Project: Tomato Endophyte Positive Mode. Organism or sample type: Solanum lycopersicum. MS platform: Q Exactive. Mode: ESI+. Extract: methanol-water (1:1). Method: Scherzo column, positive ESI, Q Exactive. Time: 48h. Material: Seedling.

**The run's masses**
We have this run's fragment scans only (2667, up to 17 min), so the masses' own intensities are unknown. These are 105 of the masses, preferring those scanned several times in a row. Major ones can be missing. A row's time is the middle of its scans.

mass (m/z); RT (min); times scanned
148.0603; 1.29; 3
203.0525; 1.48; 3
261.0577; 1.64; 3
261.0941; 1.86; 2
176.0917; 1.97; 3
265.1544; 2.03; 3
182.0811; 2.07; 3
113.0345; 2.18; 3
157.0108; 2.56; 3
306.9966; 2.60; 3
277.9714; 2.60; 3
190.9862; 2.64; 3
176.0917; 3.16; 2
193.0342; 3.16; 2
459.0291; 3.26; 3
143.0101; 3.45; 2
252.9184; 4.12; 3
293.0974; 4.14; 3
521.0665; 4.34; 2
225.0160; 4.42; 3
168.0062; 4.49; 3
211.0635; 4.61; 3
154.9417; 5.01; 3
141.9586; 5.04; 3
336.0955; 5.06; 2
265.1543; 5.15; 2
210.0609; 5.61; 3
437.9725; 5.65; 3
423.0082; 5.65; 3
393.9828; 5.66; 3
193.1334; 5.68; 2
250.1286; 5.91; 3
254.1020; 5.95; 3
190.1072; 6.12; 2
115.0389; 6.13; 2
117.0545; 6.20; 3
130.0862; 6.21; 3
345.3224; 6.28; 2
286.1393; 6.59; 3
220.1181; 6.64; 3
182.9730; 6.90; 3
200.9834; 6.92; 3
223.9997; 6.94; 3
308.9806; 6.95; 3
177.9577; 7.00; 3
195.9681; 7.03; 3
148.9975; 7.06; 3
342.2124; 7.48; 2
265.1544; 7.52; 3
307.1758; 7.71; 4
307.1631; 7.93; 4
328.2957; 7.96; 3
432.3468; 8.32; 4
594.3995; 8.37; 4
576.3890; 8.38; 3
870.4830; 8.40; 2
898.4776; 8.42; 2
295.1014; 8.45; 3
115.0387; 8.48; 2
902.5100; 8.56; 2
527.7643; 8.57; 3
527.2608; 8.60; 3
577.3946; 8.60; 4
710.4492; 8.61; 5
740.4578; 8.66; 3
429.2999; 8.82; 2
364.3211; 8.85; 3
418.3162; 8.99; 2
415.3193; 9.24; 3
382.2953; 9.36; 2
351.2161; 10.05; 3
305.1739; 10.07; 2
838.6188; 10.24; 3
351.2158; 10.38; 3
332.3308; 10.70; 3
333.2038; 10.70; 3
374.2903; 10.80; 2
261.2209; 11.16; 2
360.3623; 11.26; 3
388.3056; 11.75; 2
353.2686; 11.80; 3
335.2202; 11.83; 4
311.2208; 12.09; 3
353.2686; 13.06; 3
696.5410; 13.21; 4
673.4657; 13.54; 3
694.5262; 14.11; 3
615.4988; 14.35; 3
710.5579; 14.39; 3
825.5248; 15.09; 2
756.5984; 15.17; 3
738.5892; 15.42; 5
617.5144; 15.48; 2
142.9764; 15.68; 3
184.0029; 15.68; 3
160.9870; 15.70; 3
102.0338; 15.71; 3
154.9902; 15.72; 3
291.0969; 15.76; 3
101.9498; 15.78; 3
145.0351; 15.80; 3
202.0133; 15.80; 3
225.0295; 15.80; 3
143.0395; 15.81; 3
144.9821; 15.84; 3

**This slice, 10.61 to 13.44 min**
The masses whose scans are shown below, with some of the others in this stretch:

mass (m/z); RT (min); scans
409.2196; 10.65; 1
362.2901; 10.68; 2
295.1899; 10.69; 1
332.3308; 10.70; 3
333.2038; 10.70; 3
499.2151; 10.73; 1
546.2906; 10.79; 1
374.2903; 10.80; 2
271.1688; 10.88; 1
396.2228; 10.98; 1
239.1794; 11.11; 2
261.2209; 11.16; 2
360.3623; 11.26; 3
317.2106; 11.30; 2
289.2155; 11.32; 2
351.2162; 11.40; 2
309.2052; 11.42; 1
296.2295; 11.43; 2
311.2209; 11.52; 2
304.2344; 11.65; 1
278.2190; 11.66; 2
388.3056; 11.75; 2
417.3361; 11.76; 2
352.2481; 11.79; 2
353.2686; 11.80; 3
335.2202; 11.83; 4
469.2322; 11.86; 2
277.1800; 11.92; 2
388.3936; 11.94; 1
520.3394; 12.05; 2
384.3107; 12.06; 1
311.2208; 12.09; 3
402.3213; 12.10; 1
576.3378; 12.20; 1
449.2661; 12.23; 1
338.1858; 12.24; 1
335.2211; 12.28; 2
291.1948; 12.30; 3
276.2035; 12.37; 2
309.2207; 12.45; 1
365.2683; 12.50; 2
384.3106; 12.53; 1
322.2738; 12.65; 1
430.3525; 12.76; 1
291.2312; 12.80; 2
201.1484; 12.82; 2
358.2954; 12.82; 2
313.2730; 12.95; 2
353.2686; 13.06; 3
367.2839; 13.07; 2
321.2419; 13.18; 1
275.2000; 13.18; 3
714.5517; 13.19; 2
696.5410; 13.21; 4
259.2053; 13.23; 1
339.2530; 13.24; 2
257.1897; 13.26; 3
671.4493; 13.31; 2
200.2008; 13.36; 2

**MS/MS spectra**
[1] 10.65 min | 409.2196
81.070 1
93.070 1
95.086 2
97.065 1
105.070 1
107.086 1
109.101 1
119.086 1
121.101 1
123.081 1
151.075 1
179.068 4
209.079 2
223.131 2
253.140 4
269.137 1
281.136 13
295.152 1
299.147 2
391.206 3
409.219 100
Ion C20H34NaO7+, likely [M+Na]+ of C20H34O7; structure open. (p = 0.99).
Annotated peaks:
  m/z 81.070 C6H9+
  m/z 95.086 C7H11+
  m/z 97.065 C6H9O+
  m/z 105.070 C8H9+
  m/z 107.086 C8H11+
  m/z 109.101 C8H13+
  m/z 119.086 C9H11+
  m/z 121.101 C9H13+
  m/z 123.081 C8H11O+
  m/z 179.068 C8H12NaO3+
  m/z 209.079 C9H14NaO4+
  m/z 223.131 C11H20NaO3+
  m/z 253.140 C12H22NaO4+
  m/z 281.136 C13H22NaO5+
  m/z 295.152 C14H24NaO5+
  m/z 299.147 C13H24NaO6+
  m/z 409.219 precursor

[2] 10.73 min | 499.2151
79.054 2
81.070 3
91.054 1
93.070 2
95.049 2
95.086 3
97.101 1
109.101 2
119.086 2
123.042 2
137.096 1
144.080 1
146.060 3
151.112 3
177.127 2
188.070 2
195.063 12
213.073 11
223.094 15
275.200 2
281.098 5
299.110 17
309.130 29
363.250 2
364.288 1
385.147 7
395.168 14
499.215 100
Ion C22H36NaO11+, likely [M+Na]+ of C22H36O11; structure open. (p = 0.94). Likely class: Carboxylic acids and derivatives.
Chance of each structure for C22H36O11 [M+Na]+:
  CCOC(=O)CC(C)OC(=O)CC(C)OC(=O)CC(C)OC(=O)CC(C)OC(=O)CC(C)O (in silico), p=20%
  other, p=80%
Annotated peaks:
  m/z 79.054 C6H7+
  m/z 81.070 C6H9+
  m/z 93.070 C7H9+
  m/z 95.049 C6H7O+
  m/z 95.086 C7H11+
  m/z 109.101 C8H13+
  m/z 119.086 C9H11+
  m/z 123.042 C5H8NaO2+
  m/z 151.112 C10H15O+
  m/z 177.127 C12H17O+
  m/z 195.063 C8H12NaO4+
  m/z 213.073 C8H14NaO5+
  m/z 223.094 C10H16NaO4+
  m/z 275.200 C18H27O2+
  m/z 299.110 C12H20NaO7+
  m/z 309.130 C14H22NaO6+
  m/z 385.147 C16H26NaO9+
  m/z 395.168 C18H28NaO8+
  m/z 499.215 precursor

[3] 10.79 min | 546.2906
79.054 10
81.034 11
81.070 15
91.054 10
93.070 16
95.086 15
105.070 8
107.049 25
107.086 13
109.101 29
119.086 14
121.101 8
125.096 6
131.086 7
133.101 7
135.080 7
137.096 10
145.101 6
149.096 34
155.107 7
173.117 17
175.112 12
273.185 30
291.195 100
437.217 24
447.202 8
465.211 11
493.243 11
Ion C26H44NO11+, likely [M+NH4]+ of C26H40O11; structure open. (p = 0.97).
Annotated peaks:
  m/z 79.054 C6H7+
  m/z 81.034 C5H5O+
  m/z 81.070 C6H9+
  m/z 91.054 C7H7+
  m/z 93.070 C7H9+
  m/z 95.086 C7H11+
  m/z 105.070 C8H9+
  m/z 107.049 C7H7O+
  m/z 107.086 C8H11+
  m/z 109.101 C8H13+
  m/z 119.086 C9H11+
  m/z 121.101 C9H13+
  m/z 125.096 C8H13O+
  m/z 131.086 C10H11+
  m/z 133.101 C10H13+
  m/z 135.080 C9H11O+
  m/z 137.096 C9H13O+
  m/z 145.101 C11H13+
  m/z 149.096 C10H13O+
  m/z 155.107 C9H15O2+
  m/z 173.117 C9H17O3+
  m/z 175.112 C12H15O+
  m/z 273.185 C18H25O2+
  m/z 291.195 C18H27O3+
  m/z 437.217 C23H33O8+
  m/z 447.202 C24H31O8+
  m/z 465.211 C24H33O9+
  m/z 493.243 C26H37O9+

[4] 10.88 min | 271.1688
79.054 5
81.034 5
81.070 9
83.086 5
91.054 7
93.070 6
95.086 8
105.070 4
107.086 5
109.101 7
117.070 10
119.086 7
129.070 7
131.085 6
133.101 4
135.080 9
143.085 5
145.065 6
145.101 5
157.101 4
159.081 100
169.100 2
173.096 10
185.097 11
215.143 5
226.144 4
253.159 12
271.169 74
The ion is C18H23O2+. (p = 1.00).
Annotated peaks:
  m/z 79.054 C6H7+
  m/z 81.034 C5H5O+
  m/z 81.070 C6H9+
  m/z 83.086 C6H11+
  m/z 91.054 C7H7+
  m/z 93.070 C7H9+
  m/z 95.086 C7H11+
  m/z 105.070 C8H9+
  m/z 107.086 C8H11+
  m/z 109.101 C8H13+
  m/z 117.070 C9H9+
  m/z 119.086 C9H11+
  m/z 129.070 C10H9+
  m/z 131.085 C10H11+
  m/z 133.101 C10H13+
  m/z 135.080 C9H11O+
  m/z 143.085 C11H11+
  m/z 145.065 C10H9O+
  m/z 145.101 C11H13+
  m/z 157.101 C12H13+
  m/z 159.081 C11H11O+
  m/z 173.096 C12H13O+
  m/z 185.097 C13H13O+
  m/z 215.143 C15H19O+
  m/z 253.159 C18H21O+
  m/z 271.169 precursor

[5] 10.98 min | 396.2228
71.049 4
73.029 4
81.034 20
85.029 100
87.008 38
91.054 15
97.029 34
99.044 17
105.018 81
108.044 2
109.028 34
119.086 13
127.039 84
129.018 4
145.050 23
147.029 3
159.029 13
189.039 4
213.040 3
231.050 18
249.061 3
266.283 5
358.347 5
Ion C17H34NO9+, likely [M+NH4]+ of C17H30O9; structure open. (p = 0.99). Likely class: Fatty Acyls.
Chance of each structure for C17H30O9 [M+NH4]+:
  CCCCCCCCOC1OC(COC(=O)CC(=O)O)C(O)C(O)C1O (in silico), p=17%
  other, p=83%
Annotated peaks:
  m/z 73.029 C3H5O2+
  m/z 81.034 C5H5O+
  m/z 85.029 C4H5O2+
  m/z 87.008 C3H3O3+
  m/z 91.054 C7H7+
  m/z 97.029 C5H5O2+
  m/z 99.044 C5H7O2+
  m/z 105.018 C3H5O4+
  m/z 109.028 C6H5O2+
  m/z 119.086 C9H11+
  m/z 127.039 C6H7O3+
  m/z 145.050 C6H9O4+
  m/z 159.029 C6H7O5+
  m/z 189.039 C7H9O6+

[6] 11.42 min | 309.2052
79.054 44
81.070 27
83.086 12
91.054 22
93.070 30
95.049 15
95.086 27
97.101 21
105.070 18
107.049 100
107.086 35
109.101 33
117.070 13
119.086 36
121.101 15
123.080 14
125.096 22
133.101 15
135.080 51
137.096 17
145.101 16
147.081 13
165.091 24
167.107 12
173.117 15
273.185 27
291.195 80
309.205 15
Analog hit: FA 18:2;O3 | [M+H-2H2O]+ | delta +15.9949 | +O. That gives C18H29O4+. Treat the relationship as a lead only.
Annotated peaks:
  m/z 79.054 C6H7+
  m/z 81.070 C6H9+
  m/z 83.086 C6H11+
  m/z 91.054 C7H7+
  m/z 93.070 C7H9+
  m/z 95.049 C6H7O+
  m/z 95.086 C7H11+
  m/z 97.101 C7H13+
  m/z 105.070 C8H9+
  m/z 107.049 C7H7O+
  m/z 107.086 C8H11+
  m/z 109.101 C8H13+
  m/z 117.070 C9H9+
  m/z 119.086 C9H11+
  m/z 121.101 C9H13+
  m/z 123.080 C8H11O+
  m/z 125.096 C8H13O+
  m/z 133.101 C10H13+
  m/z 135.080 C9H11O+
  m/z 137.096 C9H13O+
  m/z 145.101 C11H13+
  m/z 147.081 C10H11O+
  m/z 165.091 C10H13O2+
  m/z 167.107 C10H15O2+
  m/z 273.185 C18H25O2+
  m/z 291.195 C18H27O3+
  m/z 309.205 precursor

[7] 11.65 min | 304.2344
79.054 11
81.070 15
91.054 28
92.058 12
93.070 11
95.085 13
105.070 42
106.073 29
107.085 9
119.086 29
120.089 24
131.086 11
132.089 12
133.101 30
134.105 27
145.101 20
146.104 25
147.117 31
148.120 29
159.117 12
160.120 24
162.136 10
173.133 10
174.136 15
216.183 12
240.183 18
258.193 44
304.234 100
Neutral losses: C2H6O to 258.193. Small ions: 107.085 C8H11+, 95.085 C7H11+, 93.070 C7H9+, 91.054 C7H7+, 81.070 C6H9+, 79.054 C6H7+. Possible markers: 91.054 (benzyl or tropylium). Formula: undetermined. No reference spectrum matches.

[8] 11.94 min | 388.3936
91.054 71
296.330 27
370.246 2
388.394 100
The ion is C27H50N+. (p = 1.00). Likely class: Benzene and substituted derivatives.
Annotated peaks:
  m/z 91.054 C7H7+
  m/z 296.330 C20H42N+
  m/z 388.394 precursor

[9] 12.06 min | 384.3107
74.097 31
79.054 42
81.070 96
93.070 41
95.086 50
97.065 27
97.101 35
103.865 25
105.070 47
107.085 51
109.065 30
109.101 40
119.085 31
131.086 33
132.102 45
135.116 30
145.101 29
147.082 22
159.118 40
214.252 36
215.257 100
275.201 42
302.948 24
Ion formula probably C22H42NO4+. (p = 0.54).
Annotated peaks:
  m/z 79.054 C6H7+
  m/z 81.070 C6H9+
  m/z 93.070 C7H9+
  m/z 95.086 C7H11+
  m/z 97.065 C6H9O+
  m/z 97.101 C7H13+
  m/z 105.070 C8H9+
  m/z 107.085 C8H11+
  m/z 109.065 C7H9O+
  m/z 109.101 C8H13+
  m/z 119.085 C9H11+
  m/z 131.086 C10H11+
  m/z 135.116 C10H15+
  m/z 145.101 C11H13+
  m/z 159.118 C12H15+
  m/z 214.252 C14H32N+

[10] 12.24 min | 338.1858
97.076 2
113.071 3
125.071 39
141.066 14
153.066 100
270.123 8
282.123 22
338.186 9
Ion C20H24N3O2+, likely [M+H]+ of C20H23N3O2; structure open. (p = 0.79).
Chance of each structure for C20H23N3O2 [M+H]+:
  Astepyrazinol A, COc1nc(C)c(=O)[nH]c1Cc1c[nH]c2c(CC=C(C)C)cccc12, p=50%
  other, p=50%
Annotated peaks:
  m/z 125.071 C6H9N2O+
  m/z 141.066 C6H9N2O2+
  m/z 153.066 C7H9N2O2+
  m/z 270.123 C15H16N3O2+
  m/z 282.123 C16H16N3O2+
  m/z 338.186 precursor

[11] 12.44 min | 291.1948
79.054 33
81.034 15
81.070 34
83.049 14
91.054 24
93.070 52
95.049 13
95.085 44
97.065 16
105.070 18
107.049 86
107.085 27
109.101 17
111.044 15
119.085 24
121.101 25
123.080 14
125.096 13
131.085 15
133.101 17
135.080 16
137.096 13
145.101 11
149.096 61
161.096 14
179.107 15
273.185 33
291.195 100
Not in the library, but it fragments like FA 18:4 offset by +13.9793 = +O -H2. Ion C18H27O3+, neutral C18H26O3. Suggests CH2 oxidized to a carbonyl. Treat the relationship as a lead only.
Annotated peaks:
  m/z 79.054 C6H7+
  m/z 81.034 C5H5O+
  m/z 81.070 C6H9+
  m/z 83.049 C5H7O+
  m/z 91.054 C7H7+
  m/z 93.070 C7H9+
  m/z 95.049 C6H7O+
  m/z 95.085 C7H11+
  m/z 97.065 C6H9O+
  m/z 105.070 C8H9+
  m/z 107.049 C7H7O+
  m/z 107.085 C8H11+
  m/z 109.101 C8H13+
  m/z 119.085 C9H11+
  m/z 121.101 C9H13+
  m/z 123.080 C8H11O+
  m/z 125.096 C8H13O+
  m/z 131.085 C10H11+
  m/z 133.101 C10H13+
  m/z 135.080 C9H11O+
  m/z 137.096 C9H13O+
  m/z 145.101 C11H13+
  m/z 149.096 C10H13O+
  m/z 161.096 C11H13O+
  m/z 179.107 C11H15O2+
  m/z 273.185 C18H25O2+
  m/z 291.195 precursor

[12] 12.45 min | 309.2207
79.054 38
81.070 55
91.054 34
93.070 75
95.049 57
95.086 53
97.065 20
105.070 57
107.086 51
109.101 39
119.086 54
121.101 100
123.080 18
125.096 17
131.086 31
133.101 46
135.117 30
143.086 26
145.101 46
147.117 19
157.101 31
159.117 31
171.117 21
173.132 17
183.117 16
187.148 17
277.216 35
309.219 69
The ion is C22H29O+. (p = 0.97).
Chance of each structure:
  CC(C=CC=C(C)C=CC1C(C)=CC(O)CC1(C)C)=CC=CC=O as [M+H-H2O]+, p=19%
  CC(C=CC=C(C)C=CC=CC1=C(C)C=CCC1(C)C)=CC=O as [M+H]+, p=11%
  2,6,11,15-tetramethyloctadeca-2,4,6,8,10,12,14,16-octaenal, CC=CC(C)=CC=CC(C)=CC=CC=C(C)C=CC=C(C)C=O as [M+H]+, p=4%
  other, p=66%
Annotated peaks:
  m/z 79.054 C6H7+
  m/z 81.070 C6H9+
  m/z 91.054 C7H7+
  m/z 93.070 C7H9+
  m/z 95.049 C6H7O+
  m/z 95.086 C7H11+
  m/z 97.065 C6H9O+
  m/z 105.070 C8H9+
  m/z 107.086 C8H11+
  m/z 109.101 C8H13+
  m/z 119.086 C9H11+
  m/z 121.101 C9H13+
  m/z 123.080 C8H11O+
  m/z 125.096 C8H13O+
  m/z 131.086 C10H11+
  m/z 133.101 C10H13+
  m/z 135.117 C10H15+
  m/z 143.086 C11H11+
  m/z 145.101 C11H13+
  m/z 147.117 C11H15+
  m/z 157.101 C12H13+
  m/z 159.117 C12H15+
  m/z 171.117 C13H15+
  m/z 173.132 C13H17+
  m/z 183.117 C14H15+
  m/z 187.148 C14H19+
  m/z 309.219 precursor

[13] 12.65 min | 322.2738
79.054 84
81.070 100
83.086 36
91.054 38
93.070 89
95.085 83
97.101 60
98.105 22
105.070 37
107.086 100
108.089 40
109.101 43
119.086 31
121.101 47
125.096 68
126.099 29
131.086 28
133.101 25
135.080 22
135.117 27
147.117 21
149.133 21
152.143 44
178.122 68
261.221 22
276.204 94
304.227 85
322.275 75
The ion is C20H36NO2+. (p = 0.99).
Annotated peaks:
  m/z 79.054 C6H7+
  m/z 81.070 C6H9+
  m/z 83.086 C6H11+
  m/z 91.054 C7H7+
  m/z 93.070 C7H9+
  m/z 95.085 C7H11+
  m/z 97.101 C7H13+
  m/z 105.070 C8H9+
  m/z 107.086 C8H11+
  m/z 109.101 C8H13+
  m/z 119.086 C9H11+
  m/z 121.101 C9H13+
  m/z 125.096 C8H13O+
  m/z 131.086 C10H11+
  m/z 133.101 C10H13+
  m/z 135.080 C9H11O+
  m/z 135.117 C10H15+
  m/z 147.117 C11H15+
  m/z 149.133 C11H17+
  m/z 152.143 C10H18N+
  m/z 178.122 C11H16NO+
  m/z 261.221 C18H29O+
  m/z 322.275 precursor

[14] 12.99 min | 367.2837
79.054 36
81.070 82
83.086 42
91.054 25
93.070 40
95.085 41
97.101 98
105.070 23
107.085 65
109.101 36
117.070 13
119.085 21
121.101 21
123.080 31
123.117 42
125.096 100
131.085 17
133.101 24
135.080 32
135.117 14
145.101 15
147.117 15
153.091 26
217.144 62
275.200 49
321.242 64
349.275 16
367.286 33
Ion C22H39O4+, likely [M+H]+ of C22H38O4; structure open. (p = 0.73).
Annotated peaks:
  m/z 79.054 C6H7+
  m/z 81.070 C6H9+
  m/z 83.086 C6H11+
  m/z 91.054 C7H7+
  m/z 93.070 C7H9+
  m/z 95.085 C7H11+
  m/z 97.101 C7H13+
  m/z 105.070 C8H9+
  m/z 107.085 C8H11+
  m/z 109.101 C8H13+
  m/z 117.070 C9H9+
  m/z 119.085 C9H11+
  m/z 121.101 C9H13+
  m/z 123.080 C8H11O+
  m/z 123.117 C9H15+
  m/z 125.096 C8H13O+
  m/z 131.085 C10H11+
  m/z 133.101 C10H13+
  m/z 135.080 C9H11O+
  m/z 135.117 C10H15+
  m/z 145.101 C11H13+
  m/z 147.117 C11H15+
  m/z 153.091 C9H13O2+
  m/z 217.144 C11H21O4+
  m/z 321.242 C20H33O3+
  m/z 349.275 C22H37O3+
  m/z 367.286 precursor

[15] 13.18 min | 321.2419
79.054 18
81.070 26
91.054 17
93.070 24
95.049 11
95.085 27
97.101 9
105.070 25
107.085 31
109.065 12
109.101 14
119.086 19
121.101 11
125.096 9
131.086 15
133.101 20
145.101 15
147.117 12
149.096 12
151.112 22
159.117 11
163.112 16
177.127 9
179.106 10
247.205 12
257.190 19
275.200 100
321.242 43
The ion is C20H33O3+. (p = 1.00).
Annotated peaks:
  m/z 79.054 C6H7+
  m/z 81.070 C6H9+
  m/z 91.054 C7H7+
  m/z 93.070 C7H9+
  m/z 95.049 C6H7O+
  m/z 95.085 C7H11+
  m/z 97.101 C7H13+
  m/z 105.070 C8H9+
  m/z 107.085 C8H11+
  m/z 109.065 C7H9O+
  m/z 109.101 C8H13+
  m/z 119.086 C9H11+
  m/z 121.101 C9H13+
  m/z 125.096 C8H13O+
  m/z 131.086 C10H11+
  m/z 133.101 C10H13+
  m/z 145.101 C11H13+
  m/z 147.117 C11H15+
  m/z 149.096 C10H13O+
  m/z 151.112 C10H15O+
  m/z 159.117 C12H15+
  m/z 163.112 C11H15O+
  m/z 177.127 C12H17O+
  m/z 179.106 C11H15O2+
  m/z 247.205 C17H27O+
  m/z 257.190 C18H25O+
  m/z 275.200 C18H27O2+
  m/z 321.242 precursor

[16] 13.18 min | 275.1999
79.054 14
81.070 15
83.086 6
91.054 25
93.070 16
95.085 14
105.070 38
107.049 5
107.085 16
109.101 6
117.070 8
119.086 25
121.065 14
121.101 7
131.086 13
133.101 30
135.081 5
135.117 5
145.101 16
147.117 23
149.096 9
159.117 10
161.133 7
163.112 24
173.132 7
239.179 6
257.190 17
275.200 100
The ion is C18H27O2+. (p = 1.00). Likely class: Fatty Acyls.
Annotated peaks:
  m/z 79.054 C6H7+
  m/z 81.070 C6H9+
  m/z 83.086 C6H11+
  m/z 91.054 C7H7+
  m/z 93.070 C7H9+
  m/z 95.085 C7H11+
  m/z 105.070 C8H9+
  m/z 107.049 C7H7O+
  m/z 107.085 C8H11+
  m/z 109.101 C8H13+
  m/z 117.070 C9H9+
  m/z 119.086 C9H11+
  m/z 121.065 C8H9O+
  m/z 121.101 C9H13+
  m/z 131.086 C10H11+
  m/z 133.101 C10H13+
  m/z 135.081 C9H11O+
  m/z 135.117 C10H15+
  m/z 145.101 C11H13+
  m/z 147.117 C11H15+
  m/z 149.096 C10H13O+
  m/z 159.117 C12H15+
  m/z 161.133 C12H17+
  m/z 163.112 C11H15O+
  m/z 173.132 C13H17+
  m/z 239.179 C18H23+
  m/z 257.190 C18H25O+
  m/z 275.200 precursor

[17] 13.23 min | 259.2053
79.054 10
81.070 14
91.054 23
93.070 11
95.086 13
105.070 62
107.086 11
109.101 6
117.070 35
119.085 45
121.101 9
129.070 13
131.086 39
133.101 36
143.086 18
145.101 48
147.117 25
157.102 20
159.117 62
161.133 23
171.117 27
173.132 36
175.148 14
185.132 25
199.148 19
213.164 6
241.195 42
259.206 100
The ion is C18H27O+. (p = 1.00).
Annotated peaks:
  m/z 79.054 C6H7+
  m/z 81.070 C6H9+
  m/z 91.054 C7H7+
  m/z 93.070 C7H9+
  m/z 95.086 C7H11+
  m/z 105.070 C8H9+
  m/z 107.086 C8H11+
  m/z 109.101 C8H13+
  m/z 117.070 C9H9+
  m/z 119.085 C9H11+
  m/z 121.101 C9H13+
  m/z 129.070 C10H9+
  m/z 131.086 C10H11+
  m/z 133.101 C10H13+
  m/z 143.086 C11H11+
  m/z 145.101 C11H13+
  m/z 147.117 C11H15+
  m/z 157.102 C12H13+
  m/z 159.117 C12H15+
  m/z 161.133 C12H17+
  m/z 171.117 C13H15+
  m/z 173.132 C13H17+
  m/z 175.148 C13H19+
  m/z 185.132 C14H17+
  m/z 199.148 C15H19+
  m/z 213.164 C16H21+
  m/z 241.195 C18H25+
  m/z 259.206 precursor

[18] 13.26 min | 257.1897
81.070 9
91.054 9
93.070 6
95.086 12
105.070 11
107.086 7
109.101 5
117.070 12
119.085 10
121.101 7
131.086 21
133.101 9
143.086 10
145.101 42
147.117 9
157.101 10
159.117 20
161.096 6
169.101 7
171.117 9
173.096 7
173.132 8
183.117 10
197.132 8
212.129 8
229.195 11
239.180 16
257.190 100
The ion is C18H25O+. (p = 1.00).
Annotated peaks:
  m/z 81.070 C6H9+
  m/z 91.054 C7H7+
  m/z 93.070 C7H9+
  m/z 95.086 C7H11+
  m/z 105.070 C8H9+
  m/z 107.086 C8H11+
  m/z 109.101 C8H13+
  m/z 117.070 C9H9+
  m/z 119.085 C9H11+
  m/z 121.101 C9H13+
  m/z 131.086 C10H11+
  m/z 133.101 C10H13+
  m/z 143.086 C11H11+
  m/z 145.101 C11H13+
  m/z 147.117 C11H15+
  m/z 157.101 C12H13+
  m/z 159.117 C12H15+
  m/z 161.096 C11H13O+
  m/z 169.101 C13H13+
  m/z 171.117 C13H15+
  m/z 173.096 C12H13O+
  m/z 173.132 C13H17+
  m/z 183.117 C14H15+
  m/z 197.132 C15H17+
  m/z 229.195 C17H25+
  m/z 239.180 C18H23+
  m/z 257.190 precursor

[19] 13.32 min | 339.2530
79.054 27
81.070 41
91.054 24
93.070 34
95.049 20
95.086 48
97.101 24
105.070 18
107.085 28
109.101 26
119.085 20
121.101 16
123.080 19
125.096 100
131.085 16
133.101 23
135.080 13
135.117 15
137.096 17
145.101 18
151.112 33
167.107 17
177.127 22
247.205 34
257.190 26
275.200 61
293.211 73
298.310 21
Ion C20H35O4+, likely [M+H]+ of C20H34O4; structure open. (p = 0.87).
Annotated peaks:
  m/z 79.054 C6H7+
  m/z 81.070 C6H9+
  m/z 91.054 C7H7+
  m/z 93.070 C7H9+
  m/z 95.049 C6H7O+
  m/z 95.086 C7H11+
  m/z 97.101 C7H13+
  m/z 105.070 C8H9+
  m/z 107.085 C8H11+
  m/z 109.101 C8H13+
  m/z 119.085 C9H11+
  m/z 121.101 C9H13+
  m/z 123.080 C8H11O+
  m/z 125.096 C8H13O+
  m/z 131.085 C10H11+
  m/z 133.101 C10H13+
  m/z 135.080 C9H11O+
  m/z 135.117 C10H15+
  m/z 137.096 C9H13O+
  m/z 145.101 C11H13+
  m/z 151.112 C10H15O+
  m/z 167.107 C10H15O2+
  m/z 177.127 C12H17O+
  m/z 247.205 C17H27O+
  m/z 257.190 C18H25O+
  m/z 275.200 C18H27O2+
  m/z 293.211 C18H29O3+

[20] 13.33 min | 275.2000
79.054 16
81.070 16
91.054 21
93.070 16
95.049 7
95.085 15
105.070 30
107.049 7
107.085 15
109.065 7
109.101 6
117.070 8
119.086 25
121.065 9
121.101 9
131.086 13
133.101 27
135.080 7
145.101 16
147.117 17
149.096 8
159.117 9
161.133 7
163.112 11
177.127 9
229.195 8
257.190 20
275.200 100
The ion is C18H27O2+. (p = 1.00). Likely class: Fatty Acyls.
Annotated peaks:
  m/z 79.054 C6H7+
  m/z 81.070 C6H9+
  m/z 91.054 C7H7+
  m/z 93.070 C7H9+
  m/z 95.049 C6H7O+
  m/z 95.085 C7H11+
  m/z 105.070 C8H9+
  m/z 107.049 C7H7O+
  m/z 107.085 C8H11+
  m/z 109.065 C7H9O+
  m/z 109.101 C8H13+
  m/z 117.070 C9H9+
  m/z 119.086 C9H11+
  m/z 121.065 C8H9O+
  m/z 121.101 C9H13+
  m/z 131.086 C10H11+
  m/z 133.101 C10H13+
  m/z 135.080 C9H11O+
  m/z 145.101 C11H13+
  m/z 147.117 C11H15+
  m/z 149.096 C10H13O+
  m/z 159.117 C12H15+
  m/z 161.133 C12H17+
  m/z 163.112 C11H15O+
  m/z 177.127 C12H17O+
  m/z 229.195 C17H25+
  m/z 257.190 C18H25O+
  m/z 275.200 precursor

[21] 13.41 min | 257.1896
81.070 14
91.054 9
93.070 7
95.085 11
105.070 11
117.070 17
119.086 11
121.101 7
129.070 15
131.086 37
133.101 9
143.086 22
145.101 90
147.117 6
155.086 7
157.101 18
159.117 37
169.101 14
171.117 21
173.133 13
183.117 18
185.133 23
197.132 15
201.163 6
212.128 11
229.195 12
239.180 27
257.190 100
The ion is C18H25O+. (p = 1.00).
Annotated peaks:
  m/z 81.070 C6H9+
  m/z 91.054 C7H7+
  m/z 93.070 C7H9+
  m/z 95.085 C7H11+
  m/z 105.070 C8H9+
  m/z 117.070 C9H9+
  m/z 119.086 C9H11+
  m/z 121.101 C9H13+
  m/z 129.070 C10H9+
  m/z 131.086 C10H11+
  m/z 133.101 C10H13+
  m/z 143.086 C11H11+
  m/z 145.101 C11H13+
  m/z 147.117 C11H15+
  m/z 155.086 C12H11+
  m/z 157.101 C12H13+
  m/z 159.117 C12H15+
  m/z 169.101 C13H13+
  m/z 171.117 C13H15+
  m/z 173.133 C13H17+
  m/z 183.117 C14H15+
  m/z 185.133 C14H17+
  m/z 197.132 C15H17+
  m/z 201.163 C15H21+
  m/z 229.195 C17H25+
  m/z 239.180 C18H23+
  m/z 257.190 precursor

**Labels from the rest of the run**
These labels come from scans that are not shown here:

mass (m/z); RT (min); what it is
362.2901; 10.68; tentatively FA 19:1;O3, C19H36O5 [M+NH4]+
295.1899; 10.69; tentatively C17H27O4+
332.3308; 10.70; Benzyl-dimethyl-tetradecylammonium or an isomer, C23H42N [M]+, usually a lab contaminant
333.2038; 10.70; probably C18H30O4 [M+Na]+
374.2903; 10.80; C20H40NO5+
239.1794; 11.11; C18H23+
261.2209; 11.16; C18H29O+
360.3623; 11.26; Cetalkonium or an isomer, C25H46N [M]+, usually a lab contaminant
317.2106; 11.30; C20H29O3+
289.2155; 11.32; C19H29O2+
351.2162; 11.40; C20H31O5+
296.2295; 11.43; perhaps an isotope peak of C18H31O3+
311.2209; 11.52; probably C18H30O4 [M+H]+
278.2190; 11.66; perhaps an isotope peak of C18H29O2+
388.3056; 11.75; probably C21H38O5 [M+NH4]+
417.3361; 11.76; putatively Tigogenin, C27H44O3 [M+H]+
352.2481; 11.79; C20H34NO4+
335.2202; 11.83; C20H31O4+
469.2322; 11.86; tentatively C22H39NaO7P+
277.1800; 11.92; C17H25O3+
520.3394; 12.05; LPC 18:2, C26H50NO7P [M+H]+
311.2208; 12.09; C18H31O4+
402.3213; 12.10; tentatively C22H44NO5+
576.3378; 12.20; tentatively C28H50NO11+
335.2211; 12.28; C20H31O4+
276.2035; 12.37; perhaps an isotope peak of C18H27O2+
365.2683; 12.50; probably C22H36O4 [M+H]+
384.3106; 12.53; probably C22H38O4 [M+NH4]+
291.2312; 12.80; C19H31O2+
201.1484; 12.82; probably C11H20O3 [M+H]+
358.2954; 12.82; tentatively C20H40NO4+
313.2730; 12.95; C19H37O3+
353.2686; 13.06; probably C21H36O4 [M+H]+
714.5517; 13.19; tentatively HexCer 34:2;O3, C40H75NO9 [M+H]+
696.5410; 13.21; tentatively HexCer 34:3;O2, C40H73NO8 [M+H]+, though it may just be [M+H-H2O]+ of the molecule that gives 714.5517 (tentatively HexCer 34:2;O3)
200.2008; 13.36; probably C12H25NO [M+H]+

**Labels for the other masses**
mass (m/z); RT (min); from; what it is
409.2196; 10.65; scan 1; probably C20H34O7 [M+Na]+
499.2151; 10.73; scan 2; probably C22H36O11 [M+Na]+
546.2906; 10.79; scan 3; probably C26H40O11 [M+NH4]+
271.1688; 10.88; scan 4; C18H23O2+
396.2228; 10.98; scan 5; probably C17H30O9 [M+NH4]+
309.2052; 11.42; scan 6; C18H29O4+
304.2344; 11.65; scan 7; unknown
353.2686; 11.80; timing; probably [M+H-H2O]+ of the molecule that gives 388.3056 (C21H38O5)
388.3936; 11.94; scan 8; C27H50N+
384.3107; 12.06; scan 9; tentatively C22H42NO4+
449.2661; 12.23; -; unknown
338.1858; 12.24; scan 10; probably C20H23N3O2 [M+H]+
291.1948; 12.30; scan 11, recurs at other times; C18H27O3+ (perhaps background, or a peak's tail)
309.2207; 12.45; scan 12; C22H29O+
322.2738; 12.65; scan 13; C20H36NO2+
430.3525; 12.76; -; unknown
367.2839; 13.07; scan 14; probably C22H38O4 [M+H]+
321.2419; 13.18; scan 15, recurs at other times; C20H33O3+ (perhaps background, or a peak's tail)
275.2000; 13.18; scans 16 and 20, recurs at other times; C18H27O2+ (perhaps background, or a peak's tail)
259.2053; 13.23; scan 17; C18H27O+
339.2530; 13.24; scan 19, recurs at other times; probably C20H34O4 [M+H]+ (perhaps background, or a peak's tail)
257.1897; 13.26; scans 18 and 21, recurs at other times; C18H25O+ (perhaps background, or a peak's tail)
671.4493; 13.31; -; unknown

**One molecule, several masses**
- At 11.75 min, 2 masses probably come from one molecule, C21H38O5: 388.3056 [M+NH4]+ and 353.2686 [M+H-H2O]+.